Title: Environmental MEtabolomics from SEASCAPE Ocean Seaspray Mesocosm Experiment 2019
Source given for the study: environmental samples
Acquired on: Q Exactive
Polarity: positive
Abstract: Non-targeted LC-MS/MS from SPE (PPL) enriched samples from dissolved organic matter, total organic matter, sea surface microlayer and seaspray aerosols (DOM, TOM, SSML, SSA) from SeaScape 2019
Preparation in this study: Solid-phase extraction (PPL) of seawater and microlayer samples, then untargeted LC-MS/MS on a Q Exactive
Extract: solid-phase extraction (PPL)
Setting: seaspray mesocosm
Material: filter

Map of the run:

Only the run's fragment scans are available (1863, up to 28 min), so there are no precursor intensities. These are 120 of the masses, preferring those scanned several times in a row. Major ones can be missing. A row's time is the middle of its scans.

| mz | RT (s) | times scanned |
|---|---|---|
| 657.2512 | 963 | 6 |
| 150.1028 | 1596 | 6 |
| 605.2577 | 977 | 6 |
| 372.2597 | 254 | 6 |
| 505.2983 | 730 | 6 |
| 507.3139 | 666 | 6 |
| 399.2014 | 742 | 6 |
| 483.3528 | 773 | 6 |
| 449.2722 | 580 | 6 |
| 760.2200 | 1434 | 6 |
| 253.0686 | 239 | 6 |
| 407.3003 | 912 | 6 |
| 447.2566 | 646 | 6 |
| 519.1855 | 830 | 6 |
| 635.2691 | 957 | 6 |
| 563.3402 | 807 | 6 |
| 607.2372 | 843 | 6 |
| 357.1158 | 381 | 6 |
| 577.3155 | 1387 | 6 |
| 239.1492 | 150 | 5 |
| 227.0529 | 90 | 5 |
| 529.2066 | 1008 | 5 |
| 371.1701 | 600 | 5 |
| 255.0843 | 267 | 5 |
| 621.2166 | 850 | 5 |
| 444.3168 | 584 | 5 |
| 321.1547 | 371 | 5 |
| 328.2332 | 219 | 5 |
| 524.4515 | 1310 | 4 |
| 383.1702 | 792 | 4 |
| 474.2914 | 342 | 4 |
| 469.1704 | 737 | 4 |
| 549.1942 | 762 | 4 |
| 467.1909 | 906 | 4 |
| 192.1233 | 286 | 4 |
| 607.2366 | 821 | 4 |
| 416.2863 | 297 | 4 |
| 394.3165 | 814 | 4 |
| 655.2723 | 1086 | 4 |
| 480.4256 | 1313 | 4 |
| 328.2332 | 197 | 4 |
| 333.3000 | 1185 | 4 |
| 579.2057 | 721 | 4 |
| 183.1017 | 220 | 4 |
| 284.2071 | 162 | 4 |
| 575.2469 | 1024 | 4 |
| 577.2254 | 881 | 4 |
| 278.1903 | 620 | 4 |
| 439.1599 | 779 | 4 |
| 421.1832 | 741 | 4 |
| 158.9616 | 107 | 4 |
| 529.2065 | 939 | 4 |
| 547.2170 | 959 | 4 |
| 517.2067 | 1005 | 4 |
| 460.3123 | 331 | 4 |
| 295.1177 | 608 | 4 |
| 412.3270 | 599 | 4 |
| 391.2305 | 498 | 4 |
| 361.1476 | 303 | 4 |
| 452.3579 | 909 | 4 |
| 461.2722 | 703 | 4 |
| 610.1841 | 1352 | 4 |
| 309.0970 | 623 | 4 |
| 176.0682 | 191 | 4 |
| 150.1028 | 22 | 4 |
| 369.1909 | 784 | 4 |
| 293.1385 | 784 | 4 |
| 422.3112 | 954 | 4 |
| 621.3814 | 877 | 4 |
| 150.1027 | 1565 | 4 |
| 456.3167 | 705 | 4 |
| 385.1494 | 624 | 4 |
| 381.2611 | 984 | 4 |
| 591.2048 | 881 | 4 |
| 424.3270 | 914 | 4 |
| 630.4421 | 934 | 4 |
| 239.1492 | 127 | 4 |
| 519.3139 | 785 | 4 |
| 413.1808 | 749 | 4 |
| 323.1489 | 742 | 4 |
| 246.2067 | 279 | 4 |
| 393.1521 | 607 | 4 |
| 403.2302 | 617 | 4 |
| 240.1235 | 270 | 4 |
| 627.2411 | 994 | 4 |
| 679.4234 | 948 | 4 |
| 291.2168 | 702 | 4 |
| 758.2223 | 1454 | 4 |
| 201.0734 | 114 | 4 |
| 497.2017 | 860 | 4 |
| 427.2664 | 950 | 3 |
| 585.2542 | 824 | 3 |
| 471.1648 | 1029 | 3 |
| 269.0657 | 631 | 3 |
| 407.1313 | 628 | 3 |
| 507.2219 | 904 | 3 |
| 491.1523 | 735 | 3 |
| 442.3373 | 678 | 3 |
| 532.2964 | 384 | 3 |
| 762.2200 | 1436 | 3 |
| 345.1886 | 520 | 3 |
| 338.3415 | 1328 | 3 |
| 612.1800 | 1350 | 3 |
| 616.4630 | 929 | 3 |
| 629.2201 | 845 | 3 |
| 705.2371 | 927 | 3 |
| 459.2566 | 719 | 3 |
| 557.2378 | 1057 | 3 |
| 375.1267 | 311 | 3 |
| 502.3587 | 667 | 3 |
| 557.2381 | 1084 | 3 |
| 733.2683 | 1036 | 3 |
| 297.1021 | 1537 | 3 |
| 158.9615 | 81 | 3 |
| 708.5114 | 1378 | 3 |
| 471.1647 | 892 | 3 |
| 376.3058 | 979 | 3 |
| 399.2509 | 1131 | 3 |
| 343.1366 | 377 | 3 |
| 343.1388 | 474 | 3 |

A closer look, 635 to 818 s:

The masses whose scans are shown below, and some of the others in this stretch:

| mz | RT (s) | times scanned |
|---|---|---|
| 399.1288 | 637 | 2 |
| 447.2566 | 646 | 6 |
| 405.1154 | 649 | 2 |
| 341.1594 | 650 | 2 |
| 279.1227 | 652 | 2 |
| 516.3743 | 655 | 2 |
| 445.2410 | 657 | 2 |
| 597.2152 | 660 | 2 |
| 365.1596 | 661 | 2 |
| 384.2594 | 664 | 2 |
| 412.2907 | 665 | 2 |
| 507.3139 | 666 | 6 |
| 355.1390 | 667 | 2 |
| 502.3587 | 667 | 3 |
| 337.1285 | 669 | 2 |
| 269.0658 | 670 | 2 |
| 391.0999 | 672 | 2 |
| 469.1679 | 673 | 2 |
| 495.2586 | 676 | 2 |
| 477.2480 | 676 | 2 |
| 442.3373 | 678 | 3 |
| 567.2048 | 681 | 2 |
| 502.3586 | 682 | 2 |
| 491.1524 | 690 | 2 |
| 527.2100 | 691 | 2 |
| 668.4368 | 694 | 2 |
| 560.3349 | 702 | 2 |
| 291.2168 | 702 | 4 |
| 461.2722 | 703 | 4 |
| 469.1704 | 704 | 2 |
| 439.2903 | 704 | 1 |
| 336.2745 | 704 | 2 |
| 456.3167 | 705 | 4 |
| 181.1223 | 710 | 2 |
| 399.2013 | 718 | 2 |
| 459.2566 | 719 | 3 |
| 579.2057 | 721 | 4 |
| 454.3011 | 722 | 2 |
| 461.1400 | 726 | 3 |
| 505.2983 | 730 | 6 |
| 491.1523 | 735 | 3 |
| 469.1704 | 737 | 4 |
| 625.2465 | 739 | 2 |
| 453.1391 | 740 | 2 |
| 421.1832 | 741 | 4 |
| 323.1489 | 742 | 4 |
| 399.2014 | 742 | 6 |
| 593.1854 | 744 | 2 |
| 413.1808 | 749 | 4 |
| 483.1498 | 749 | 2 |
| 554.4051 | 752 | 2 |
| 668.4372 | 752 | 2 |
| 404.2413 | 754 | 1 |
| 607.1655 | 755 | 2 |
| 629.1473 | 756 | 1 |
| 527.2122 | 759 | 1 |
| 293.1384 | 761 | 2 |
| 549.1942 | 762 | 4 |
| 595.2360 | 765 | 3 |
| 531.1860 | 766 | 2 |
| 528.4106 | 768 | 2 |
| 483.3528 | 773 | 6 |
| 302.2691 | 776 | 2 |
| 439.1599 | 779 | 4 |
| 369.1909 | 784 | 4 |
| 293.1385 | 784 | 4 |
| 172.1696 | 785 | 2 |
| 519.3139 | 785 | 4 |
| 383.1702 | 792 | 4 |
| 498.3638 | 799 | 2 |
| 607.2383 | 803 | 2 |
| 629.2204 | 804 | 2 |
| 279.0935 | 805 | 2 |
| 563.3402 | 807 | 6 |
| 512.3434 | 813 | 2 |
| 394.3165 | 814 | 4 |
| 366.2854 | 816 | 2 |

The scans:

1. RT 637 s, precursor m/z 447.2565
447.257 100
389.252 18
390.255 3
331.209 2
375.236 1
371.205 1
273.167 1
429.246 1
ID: C20H40NaO9+; most likely C20H40O9 as [M+Na]+. No structure assigned. Estimated probability 0.99.
Peaks:
447.257 = precursor
429.246 = C20H38NaO8+ (H2O lost)
389.252 = C18H38NaO7+ (C2H2O2 lost)
375.236 = C17H36NaO7+ (C3H4O2 lost)
371.205 = C17H32NaO7+ (C3H8O2 lost)
331.209 = C15H32NaO6+
273.167 = C12H26NaO5+
Chance of each structure for C20H40O9 [M+Na]+:
CC(O)COC(C)COC(C)COC(C)COC(C)COC(C)COCC(=O)O (in silico), p=0.13
CC(CO)OCC(C)OCC(C)OCC(C)OCC(C)OCC(C)OCC(=O)O (in silico), p=0.05
O=C(O)COCCCOCCCOCCCOCCCOCCCOCCCO (in silico), p=0.03
other, p=0.79

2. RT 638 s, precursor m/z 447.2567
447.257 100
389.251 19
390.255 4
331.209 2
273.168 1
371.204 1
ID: C20H40NaO9+; most likely C20H40O9 as [M+Na]+. No structure assigned. Estimated probability 0.99. Likely class: Carboxylic acids and derivatives.
Peaks:
447.257 = precursor
389.251 = C18H38NaO7+ (C2H2O2 lost)
371.204 = C17H32NaO7+ (C3H8O2 lost)
331.209 = C15H32NaO6+
273.168 = C12H26NaO5+
Chance of each structure for C20H40O9 [M+Na]+:
CC(O)COC(C)COC(C)COC(C)COC(C)COC(C)COCC(=O)O (in silico), p=0.13
CC(CO)OCC(C)OCC(C)OCC(C)OCC(C)OCC(C)OCC(=O)O (in silico), p=0.05
O=C(O)COCCCOCCCOCCCOCCCOCCCOCCCO (in silico), p=0.03
other, p=0.79

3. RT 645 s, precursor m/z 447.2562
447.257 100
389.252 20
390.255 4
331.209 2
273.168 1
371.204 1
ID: C20H40NaO9+; most likely C20H40O9 as [M+Na]+. No structure assigned. Estimated probability 0.99.
Peaks:
447.257 = precursor
389.252 = C18H38NaO7+ (C2H2O2 lost)
371.204 = C17H32NaO7+ (C3H8O2 lost)
331.209 = C15H32NaO6+
273.168 = C12H26NaO5+
Chance of each structure for C20H40O9 [M+Na]+:
CC(O)COC(C)COC(C)COC(C)COC(C)COC(C)COCC(=O)O (in silico), p=0.13
CC(CO)OCC(C)OCC(C)OCC(C)OCC(C)OCC(C)OCC(=O)O (in silico), p=0.05
O=C(O)COCCCOCCCOCCCOCCCOCCCOCCCO (in silico), p=0.03
other, p=0.79

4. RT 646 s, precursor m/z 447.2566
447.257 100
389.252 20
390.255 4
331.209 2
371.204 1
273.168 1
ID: C20H40NaO9+; most likely C20H40O9 as [M+Na]+. No structure assigned. Estimated probability 0.99.
Peaks:
447.257 = precursor
389.252 = C18H38NaO7+ (C2H2O2 lost)
371.204 = C17H32NaO7+ (C3H8O2 lost)
331.209 = C15H32NaO6+
273.168 = C12H26NaO5+
Chance of each structure for C20H40O9 [M+Na]+:
CC(O)COC(C)COC(C)COC(C)COC(C)COC(C)COCC(=O)O (in silico), p=0.13
CC(CO)OCC(C)OCC(C)OCC(C)OCC(C)OCC(C)OCC(=O)O (in silico), p=0.05
O=C(O)COCCCOCCCOCCCOCCCOCCCOCCCO (in silico), p=0.03
other, p=0.79

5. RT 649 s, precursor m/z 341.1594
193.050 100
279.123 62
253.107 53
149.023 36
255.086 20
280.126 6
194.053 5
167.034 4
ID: C17H25O7+; most likely C17H24O7 as [M+H]+. No structure assigned. Estimated probability 0.96. Likely class: Benzene and substituted derivatives.
Peaks:
279.123 = C15H19O5+ (C2H6O2 lost)
255.086 = C12H15O6+ (C5H10O lost)
253.107 = C13H17O5+ (C4H8O2 lost)
193.050 = C10H9O4+
167.034 = C8H7O4+
149.023 = C8H5O3+

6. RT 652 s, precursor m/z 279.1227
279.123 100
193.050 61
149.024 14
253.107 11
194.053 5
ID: Ion formula C15H19O5+; adduct and structure open. Estimated probability 0.99.
Peaks:
279.123 = precursor
253.107 = C13H17O5+ (C2H2 lost)
193.050 = C10H9O4+ (C5H10O lost)
149.024 = C8H5O3+

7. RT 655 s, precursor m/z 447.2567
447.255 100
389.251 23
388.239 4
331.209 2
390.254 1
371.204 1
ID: C20H40NaO9+; most likely C20H40O9 as [M+Na]+. No structure assigned. Estimated probability 0.97.
Peaks:
447.255 = precursor
389.251 = C18H38NaO7+ (C2H2O2 lost)
371.204 = C17H32NaO7+ (C3H8O2 lost)
331.209 = C15H32NaO6+
Chance of each structure for C20H40O9 [M+Na]+:
CC(O)COC(C)COC(C)COC(C)COC(C)COC(C)COCC(=O)O (in silico), p=0.13
CC(CO)OCC(C)OCC(C)OCC(C)OCC(C)OCC(C)OCC(=O)O (in silico), p=0.05
O=C(O)COCCCOCCCOCCCOCCCOCCCOCCCO (in silico), p=0.03
other, p=0.79

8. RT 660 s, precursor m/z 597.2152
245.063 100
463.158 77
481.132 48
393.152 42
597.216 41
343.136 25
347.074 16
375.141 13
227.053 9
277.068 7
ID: C26H38NaO14+; most likely C26H38O14 as [M+Na]+. No structure assigned. Estimated probability 0.98.
Peaks:
597.216 = precursor
481.132 = C20H26NaO12+
463.158 = C21H28NaO10+
393.152 = C18H26NaO8+
375.141 = C18H24NaO7+
347.074 = C15H16NaO8+
343.136 = C14H24NaO8+
277.068 = C12H14NaO6+
245.063 = C8H14NaO7+
227.053 = C8H12NaO6+

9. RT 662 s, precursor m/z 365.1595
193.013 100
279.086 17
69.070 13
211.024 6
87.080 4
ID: Best ion formula, uncertain: C19H25O7+. Estimated probability 0.83.
Peaks:
279.086 = C14H15O6+ (C5H10O lost)
211.024 = C9H7O6+
193.013 = C9H5O5+
87.080 = C5H11O+
69.070 = C5H9+

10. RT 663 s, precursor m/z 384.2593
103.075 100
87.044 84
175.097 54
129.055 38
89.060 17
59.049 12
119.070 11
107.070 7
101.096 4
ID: C17H38NO8+; most likely C17H34O8 as [M+NH4]+. No structure assigned. Estimated probability 0.99.
Peaks:
175.097 = C8H15O4+
129.055 = C6H9O3+
119.070 = C5H11O3+
107.070 = C4H11O3+
103.075 = C5H11O2+
101.096 = C6H13O+
89.060 = C4H9O2+
87.044 = C4H7O2+
59.049 = C3H7O+

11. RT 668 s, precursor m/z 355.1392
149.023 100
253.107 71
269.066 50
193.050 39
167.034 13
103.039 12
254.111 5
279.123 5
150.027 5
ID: C17H23O8+; most likely C17H22O8 as [M+H]+. No structure assigned. Estimated probability 0.89. Likely class: Benzene and substituted derivatives.
Peaks:
279.123 = C15H19O5+ (C2H4O3 lost)
269.066 = C12H13O7+ (C5H10O lost)
253.107 = C13H17O5+
193.050 = C10H9O4+
167.034 = C8H7O4+
149.023 = C8H5O3+
103.039 = C4H7O3+

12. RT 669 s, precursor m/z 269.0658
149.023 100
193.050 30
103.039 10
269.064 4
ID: Ion formula C12H13O7+; adduct and structure open. Estimated probability 1.00. Likely class: Benzene and substituted derivatives.
Peaks:
269.064 = precursor
193.050 = C10H9O4+ (C2H4O3 lost)
149.023 = C8H5O3+
103.039 = C4H7O3+

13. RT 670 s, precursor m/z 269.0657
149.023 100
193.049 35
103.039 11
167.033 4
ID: Ion formula C12H13O7+; adduct and structure open. Estimated probability 1.00. Likely class: Benzene and substituted derivatives.
Peaks:
193.049 = C10H9O4+ (C2H4O3 lost)
149.023 = C8H5O3+
103.039 = C4H7O3+

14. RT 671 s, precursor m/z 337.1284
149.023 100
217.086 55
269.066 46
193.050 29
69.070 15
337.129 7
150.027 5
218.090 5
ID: Comes out with scan 11, and together they fit one molecule, C17H22O8, as [M+H]+ there and [M+H-H2O]+ here. The ion is then C17H21O7+.
Peaks:
337.129 = precursor
269.066 = C12H13O7+ (C5H8 lost)
217.086 = C13H13O3+
193.050 = C10H9O4+
149.023 = C8H5O3+
69.070 = C5H9+

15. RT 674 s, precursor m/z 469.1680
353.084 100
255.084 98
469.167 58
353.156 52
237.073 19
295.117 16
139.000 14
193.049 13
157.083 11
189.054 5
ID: C20H30NaO11+; most likely C20H30O11 as [M+Na]+. No structure assigned. Estimated probability 0.94.
Peaks:
469.167 = precursor
353.156 = C16H26NaO7+
353.084 = C14H18NaO9+
295.117 = C15H19O6+
255.084 = C10H16NaO6+
237.073 = C10H14NaO5+
193.049 = C10H9O4+
189.054 = C11H9O3+
157.083 = C6H14NaO3+
139.000 = C4H4NaO4+

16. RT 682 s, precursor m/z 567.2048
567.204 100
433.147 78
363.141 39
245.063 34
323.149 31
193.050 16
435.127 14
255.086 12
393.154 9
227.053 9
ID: C25H36NaO13+; most likely C25H36O13 as [M+Na]+. No structure assigned. Estimated probability 0.96.
Peaks:
567.204 = precursor
435.127 = C19H24NaO10+
433.147 = C20H26NaO9+
393.154 = C20H25O8+
363.141 = C17H24NaO7+
323.149 = C17H23O6+
255.086 = C12H15O6+
245.063 = C8H14NaO7+
227.053 = C8H12NaO6+
193.050 = C10H9O4+

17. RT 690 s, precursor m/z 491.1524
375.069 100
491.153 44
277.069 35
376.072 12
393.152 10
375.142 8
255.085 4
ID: C22H28NaO11+; most likely C22H28O11 as [M+Na]+. No structure assigned. Estimated probability 0.97.
Peaks:
491.153 = precursor
393.152 = C18H26NaO8+ (C4H2O3 lost)
375.142 = C18H24NaO7+
375.069 = C16H16NaO9+
277.069 = C12H14NaO6+

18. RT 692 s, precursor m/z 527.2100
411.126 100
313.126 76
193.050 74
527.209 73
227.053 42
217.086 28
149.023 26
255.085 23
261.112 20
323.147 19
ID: Tentative formulas, best first: C23H36NaO12+ 0.29; C29H35O7S+ 0.27.

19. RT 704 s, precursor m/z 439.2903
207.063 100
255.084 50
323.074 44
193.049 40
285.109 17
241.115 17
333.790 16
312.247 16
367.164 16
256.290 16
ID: Ion formula C21H43O9+; adduct and structure open. A better scan would help confirm this.

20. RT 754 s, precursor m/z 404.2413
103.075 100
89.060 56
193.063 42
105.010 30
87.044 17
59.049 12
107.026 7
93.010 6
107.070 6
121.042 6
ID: Fragments with one fitting formula: 107.070 C4H11O3+, 103.075 C5H11O2+, 89.060 C4H9O2+, 87.044 C4H7O2+, 59.049 C3H7O+. Often a marker: 89.060 (polyethylene glycol unit); isomers are possible.

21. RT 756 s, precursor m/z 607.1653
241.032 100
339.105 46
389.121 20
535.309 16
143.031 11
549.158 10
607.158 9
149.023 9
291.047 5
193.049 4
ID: Ion formula C28H31O15+; adduct and structure open. This ion alone may not settle the call. Much of the strong signal is not assigned to this ion.

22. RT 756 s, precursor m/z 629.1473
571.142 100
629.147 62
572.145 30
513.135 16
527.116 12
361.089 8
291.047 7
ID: C28H30NaO15+; most likely C28H30O15 as [M+Na]+. No structure assigned. Estimated probability 0.86.
Peaks:
629.147 = precursor
571.142 = C26H28NaO13+ (C2H2O2 lost)
527.116 = C24H24NaO12+
513.135 = C24H26NaO11+
361.089 = C16H18NaO8+
291.047 = C12H12NaO7+

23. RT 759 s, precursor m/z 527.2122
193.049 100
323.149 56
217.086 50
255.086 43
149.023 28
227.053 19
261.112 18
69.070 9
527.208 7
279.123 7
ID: Best ion formula, uncertain: C25H35O12+. This ion alone may not settle the call. Estimated probability 0.82.
Peaks:
527.208 = precursor
323.149 = C17H23O6+
279.123 = C15H19O5+
261.112 = C15H17O4+
255.086 = C12H15O6+
217.086 = C13H13O3+
193.049 = C10H9O4+
149.023 = C8H5O3+
69.070 = C5H9+

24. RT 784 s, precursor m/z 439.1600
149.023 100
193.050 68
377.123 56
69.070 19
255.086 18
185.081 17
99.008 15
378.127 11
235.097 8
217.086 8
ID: C21H27O10+; most likely C21H26O10 as [M+H]+. No structure assigned. Estimated probability 0.95.
Peaks:
377.123 = C19H21O8+ (C2H6O2 lost)
255.086 = C12H15O6+
235.097 = C13H15O4+
217.086 = C13H13O3+
193.050 = C10H9O4+
185.081 = C9H13O4+
149.023 = C8H5O3+
99.008 = C4H3O3+
69.070 = C5H9+

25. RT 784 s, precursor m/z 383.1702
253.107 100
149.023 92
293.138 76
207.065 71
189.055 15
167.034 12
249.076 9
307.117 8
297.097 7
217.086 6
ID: C19H27O8+; most likely C19H26O8 as [M+H]+. No structure assigned. Estimated probability 0.87.
Peaks:
307.117 = C16H19O6+ (C3H8O2 lost)
297.097 = C14H17O7+ (C5H10O lost)
293.138 = C16H21O5+ (C3H6O3 lost)
253.107 = C13H17O5+
249.076 = C13H13O5+
217.086 = C13H13O3+
207.065 = C11H11O4+
189.055 = C11H9O3+
167.034 = C8H7O4+
149.023 = C8H5O3+

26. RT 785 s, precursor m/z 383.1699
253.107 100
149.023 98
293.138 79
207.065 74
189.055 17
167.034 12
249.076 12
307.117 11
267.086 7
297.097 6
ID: C19H27O8+; most likely C19H26O8 as [M+H]+. No structure assigned. Estimated probability 0.84. Likely class: Benzene and substituted derivatives.
Peaks:
307.117 = C16H19O6+ (C3H8O2 lost)
297.097 = C14H17O7+ (C5H10O lost)
293.138 = C16H21O5+ (C3H6O3 lost)
267.086 = C13H15O6+
253.107 = C13H17O5+
249.076 = C13H13O5+
207.065 = C11H11O4+
189.055 = C11H9O3+
167.034 = C8H7O4+
149.023 = C8H5O3+

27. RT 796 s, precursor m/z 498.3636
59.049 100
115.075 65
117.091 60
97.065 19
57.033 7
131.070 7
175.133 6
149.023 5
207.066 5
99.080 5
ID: C24H52NO9+; most likely C24H48O9 as [M+NH4]+. No structure assigned. Estimated probability 0.87.
Peaks:
207.066 = C11H11O4+
175.133 = C9H19O3+
149.023 = C8H5O3+
131.070 = C6H11O3+
117.091 = C6H13O2+
115.075 = C6H11O2+
99.080 = C6H11O+
97.065 = C6H9O+
59.049 = C3H7O+
57.033 = C3H5O+

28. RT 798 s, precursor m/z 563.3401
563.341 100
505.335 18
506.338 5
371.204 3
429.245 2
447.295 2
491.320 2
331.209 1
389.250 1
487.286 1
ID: C26H52NaO11+; most likely C26H52O11 as [M+Na]+. No structure assigned. Estimated probability 0.80.
Peaks:
563.341 = precursor
505.335 = C24H50NaO9+ (C2H2O2 lost)
487.286 = C23H44NaO9+ (C3H8O2 lost)
447.295 = C23H43O8+
429.245 = C20H38NaO8+
389.250 = C18H38NaO7+
371.204 = C17H32NaO7+
331.209 = C15H32NaO6+
Chance of each structure for C26H52O11 [M+Na]+:
CC(O)COC(C)COC(C)COC(C)COC(C)COC(C)COC(C)COC(C)COCC(=O)O (in silico), p=0.09
CC(CO)OCC(C)OCC(C)OCC(C)OCC(C)OCC(C)OCC(C)OCC(C)OCC(=O)O (in silico), p=0.06
other, p=0.85

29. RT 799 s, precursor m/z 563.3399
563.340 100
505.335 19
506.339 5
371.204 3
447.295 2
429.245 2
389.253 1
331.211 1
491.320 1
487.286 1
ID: C26H52NaO11+; most likely C26H52O11 as [M+Na]+. No structure assigned. Estimated probability 0.81.
Peaks:
563.340 = precursor
505.335 = C24H50NaO9+ (C2H2O2 lost)
447.295 = C23H43O8+
429.245 = C20H38NaO8+
389.253 = C20H37O7+
371.204 = C17H32NaO7+
331.211 = C17H31O6+
Chance of each structure for C26H52O11 [M+Na]+:
CC(O)COC(C)COC(C)COC(C)COC(C)COC(C)COC(C)COC(C)COCC(=O)O (in silico), p=0.09
CC(CO)OCC(C)OCC(C)OCC(C)OCC(C)OCC(C)OCC(C)OCC(C)OCC(=O)O (in silico), p=0.06
other, p=0.85

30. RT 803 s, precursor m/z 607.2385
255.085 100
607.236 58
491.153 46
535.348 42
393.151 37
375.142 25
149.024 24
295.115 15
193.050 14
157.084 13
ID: Best ion formula, uncertain: C28H40NaO13+. A better scan would help confirm this. Estimated probability 0.63.
Peaks:
607.236 = precursor
491.153 = C22H28NaO11+
393.151 = C18H26NaO8+
375.142 = C18H24NaO7+
295.115 = C13H20NaO6+
255.085 = C10H16NaO6+
193.050 = C10H9O4+
157.084 = C6H14NaO3+
149.024 = C8H5O3+

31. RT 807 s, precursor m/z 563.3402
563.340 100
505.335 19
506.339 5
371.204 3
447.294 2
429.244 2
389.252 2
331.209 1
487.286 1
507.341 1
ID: C26H52NaO11+; most likely C26H52O11 as [M+Na]+. No structure assigned. Estimated probability 0.81.
Peaks:
563.340 = precursor
505.335 = C24H50NaO9+ (C2H2O2 lost)
447.294 = C23H43O8+
429.244 = C20H38NaO8+
389.252 = C18H38NaO7+
371.204 = C17H32NaO7+
331.209 = C15H32NaO6+
Chance of each structure for C26H52O11 [M+Na]+:
CC(O)COC(C)COC(C)COC(C)COC(C)COC(C)COC(C)COC(C)COCC(=O)O (in silico), p=0.09
CC(CO)OCC(C)OCC(C)OCC(C)OCC(C)OCC(C)OCC(C)OCC(C)OCC(=O)O (in silico), p=0.06
other, p=0.85

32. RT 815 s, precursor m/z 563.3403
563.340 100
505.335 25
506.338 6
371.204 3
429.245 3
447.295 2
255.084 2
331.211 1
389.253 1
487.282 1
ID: C26H52NaO11+; most likely C26H52O11 as [M+Na]+. No structure assigned. Estimated probability 0.80.
Peaks:
563.340 = precursor
505.335 = C24H50NaO9+ (C2H2O2 lost)
447.295 = C23H43O8+
429.245 = C20H38NaO8+
389.253 = C20H37O7+
371.204 = C17H32NaO7+
331.211 = C17H31O6+
Chance of each structure for C26H52O11 [M+Na]+:
CC(O)COC(C)COC(C)COC(C)COC(C)COC(C)COC(C)COC(C)COCC(=O)O (in silico), p=0.09
CC(CO)OCC(C)OCC(C)OCC(C)OCC(C)OCC(C)OCC(C)OCC(C)OCC(=O)O (in silico), p=0.06
other, p=0.85

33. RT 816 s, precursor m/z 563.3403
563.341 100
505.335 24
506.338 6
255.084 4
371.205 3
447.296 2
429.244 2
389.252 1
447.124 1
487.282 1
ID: C26H52NaO11+; most likely C26H52O11 as [M+Na]+. No structure assigned. Estimated probability 0.79.
Peaks:
563.341 = precursor
447.296 = C23H43O8+
371.205 = C17H32NaO7+
Chance of each structure for C26H52O11 [M+Na]+:
CC(O)COC(C)COC(C)COC(C)COC(C)COC(C)COC(C)COC(C)COCC(=O)O (in silico), p=0.09
CC(CO)OCC(C)OCC(C)OCC(C)OCC(C)OCC(C)OCC(C)OCC(C)OCC(=O)O (in silico), p=0.06
other, p=0.85

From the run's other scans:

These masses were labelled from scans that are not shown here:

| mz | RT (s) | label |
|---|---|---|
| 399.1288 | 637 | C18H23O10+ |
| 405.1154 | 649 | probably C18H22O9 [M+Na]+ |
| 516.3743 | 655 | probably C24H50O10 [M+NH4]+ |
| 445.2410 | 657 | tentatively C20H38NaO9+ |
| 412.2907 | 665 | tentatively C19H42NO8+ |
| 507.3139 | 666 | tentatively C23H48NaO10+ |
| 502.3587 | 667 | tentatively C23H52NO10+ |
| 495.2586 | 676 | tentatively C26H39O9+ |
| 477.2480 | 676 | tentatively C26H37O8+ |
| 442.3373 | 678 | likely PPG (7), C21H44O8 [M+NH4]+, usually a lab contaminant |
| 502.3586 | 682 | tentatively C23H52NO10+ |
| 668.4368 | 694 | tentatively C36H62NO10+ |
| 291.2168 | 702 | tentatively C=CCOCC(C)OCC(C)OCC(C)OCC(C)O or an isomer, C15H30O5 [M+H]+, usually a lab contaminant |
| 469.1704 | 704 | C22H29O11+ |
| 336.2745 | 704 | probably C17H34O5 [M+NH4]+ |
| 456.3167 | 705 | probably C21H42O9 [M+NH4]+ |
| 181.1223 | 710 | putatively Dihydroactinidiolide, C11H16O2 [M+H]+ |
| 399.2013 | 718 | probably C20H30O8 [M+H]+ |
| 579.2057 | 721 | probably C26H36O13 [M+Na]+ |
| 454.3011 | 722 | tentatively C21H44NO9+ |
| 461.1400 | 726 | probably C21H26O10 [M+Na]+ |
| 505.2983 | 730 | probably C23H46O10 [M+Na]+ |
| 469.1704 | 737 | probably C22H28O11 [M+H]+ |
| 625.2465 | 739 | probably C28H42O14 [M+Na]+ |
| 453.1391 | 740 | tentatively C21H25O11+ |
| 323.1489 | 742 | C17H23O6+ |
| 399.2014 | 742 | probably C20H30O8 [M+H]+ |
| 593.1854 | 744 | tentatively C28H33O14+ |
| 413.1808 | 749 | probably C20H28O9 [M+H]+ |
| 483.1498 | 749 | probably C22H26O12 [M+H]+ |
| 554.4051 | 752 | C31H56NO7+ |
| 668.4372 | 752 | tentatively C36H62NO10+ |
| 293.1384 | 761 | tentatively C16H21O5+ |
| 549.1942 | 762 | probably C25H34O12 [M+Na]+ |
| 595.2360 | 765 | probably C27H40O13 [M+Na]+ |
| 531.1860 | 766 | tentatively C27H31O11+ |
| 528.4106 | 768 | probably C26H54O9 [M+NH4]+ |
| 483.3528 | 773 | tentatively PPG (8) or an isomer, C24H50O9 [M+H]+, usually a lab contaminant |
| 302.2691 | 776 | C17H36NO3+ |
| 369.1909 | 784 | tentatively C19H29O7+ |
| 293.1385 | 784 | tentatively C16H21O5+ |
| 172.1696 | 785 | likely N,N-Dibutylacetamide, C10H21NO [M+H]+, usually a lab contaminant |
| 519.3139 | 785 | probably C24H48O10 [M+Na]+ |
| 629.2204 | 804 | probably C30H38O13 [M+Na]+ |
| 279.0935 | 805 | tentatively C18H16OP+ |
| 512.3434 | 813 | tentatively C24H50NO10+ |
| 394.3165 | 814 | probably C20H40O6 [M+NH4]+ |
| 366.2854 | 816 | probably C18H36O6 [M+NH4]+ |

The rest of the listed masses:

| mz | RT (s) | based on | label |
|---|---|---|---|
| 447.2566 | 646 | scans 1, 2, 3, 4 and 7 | probably C20H40O9 [M+Na]+ |
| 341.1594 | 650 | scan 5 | probably C17H24O7 [M+H]+ |
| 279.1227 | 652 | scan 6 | C15H19O5+ |
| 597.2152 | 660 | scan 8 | probably C26H38O14 [M+Na]+ |
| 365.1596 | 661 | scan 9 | tentatively C19H25O7+ |
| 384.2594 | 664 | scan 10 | probably C17H34O8 [M+NH4]+ |
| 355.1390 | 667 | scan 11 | probably C17H22O8 [M+H]+ |
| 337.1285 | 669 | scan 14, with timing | probably [M+H-H2O]+ of the molecule that gives 355.1390 (C17H22O8) |
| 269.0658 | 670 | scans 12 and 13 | C12H13O7+ |
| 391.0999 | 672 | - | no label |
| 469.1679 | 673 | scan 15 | probably C20H30O11 [M+Na]+ |
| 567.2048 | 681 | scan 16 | probably C25H36O13 [M+Na]+ |
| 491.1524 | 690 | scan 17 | probably C22H28O11 [M+Na]+ |
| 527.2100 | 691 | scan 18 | no label |
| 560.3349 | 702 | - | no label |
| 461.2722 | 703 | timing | probably [M+Na]+ of the molecule that gives 456.3167 (C21H42O9) |
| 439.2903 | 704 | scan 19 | probably C21H43O9+ |
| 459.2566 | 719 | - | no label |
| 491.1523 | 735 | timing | probably [M+Na]+ of the molecule that gives 469.1704 (C22H28O11) |
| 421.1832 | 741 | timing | probably [M+Na]+ of the molecule that gives 399.2014 (C20H30O8) |
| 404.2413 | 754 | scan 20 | no label |
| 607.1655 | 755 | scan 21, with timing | probably [M+H]+ of the molecule that gives 629.1473 (C28H30O15) |
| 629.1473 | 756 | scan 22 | probably C28H30O15 [M+Na]+ |
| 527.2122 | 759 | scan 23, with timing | probably [M+H]+ of the molecule that gives 549.1942 (C25H34O12) |
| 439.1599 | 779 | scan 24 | probably C21H26O10 [M+H]+ |
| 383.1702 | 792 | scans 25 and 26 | probably C19H26O8 [M+H]+ |
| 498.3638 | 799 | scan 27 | probably C24H48O9 [M+NH4]+ |
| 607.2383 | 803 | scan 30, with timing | tentatively C28H40NaO13+, though it may just be [M+H]+ of the molecule that gives 629.2204 (C30H38O13) |
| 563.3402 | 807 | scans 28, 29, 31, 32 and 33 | probably C26H52O11 [M+Na]+ |

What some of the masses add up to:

- At 667 s, 2 masses probably come from one molecule, C17H22O8: 355.1390 [M+H]+ and 337.1285 [M+H-H2O]+.
- At 705 s, 2 masses probably come from one molecule, C21H42O9: 456.3167 [M+NH4]+ and 461.2722 [M+Na]+.
- At 737 s, 2 masses probably come from one molecule, C22H28O11: 469.1704 [M+H]+ and 491.1523 [M+Na]+.
- At 742 s, 2 masses probably come from one molecule, C20H30O8: 399.2014 [M+H]+ and 421.1832 [M+Na]+.
- At 756 s, 2 masses probably come from one molecule, C28H30O15: 629.1473 [M+Na]+ and 607.1655 [M+H]+.
- At 762 s, 2 masses probably come from one molecule, C25H34O12: 549.1942 [M+Na]+ and 527.2122 [M+H]+.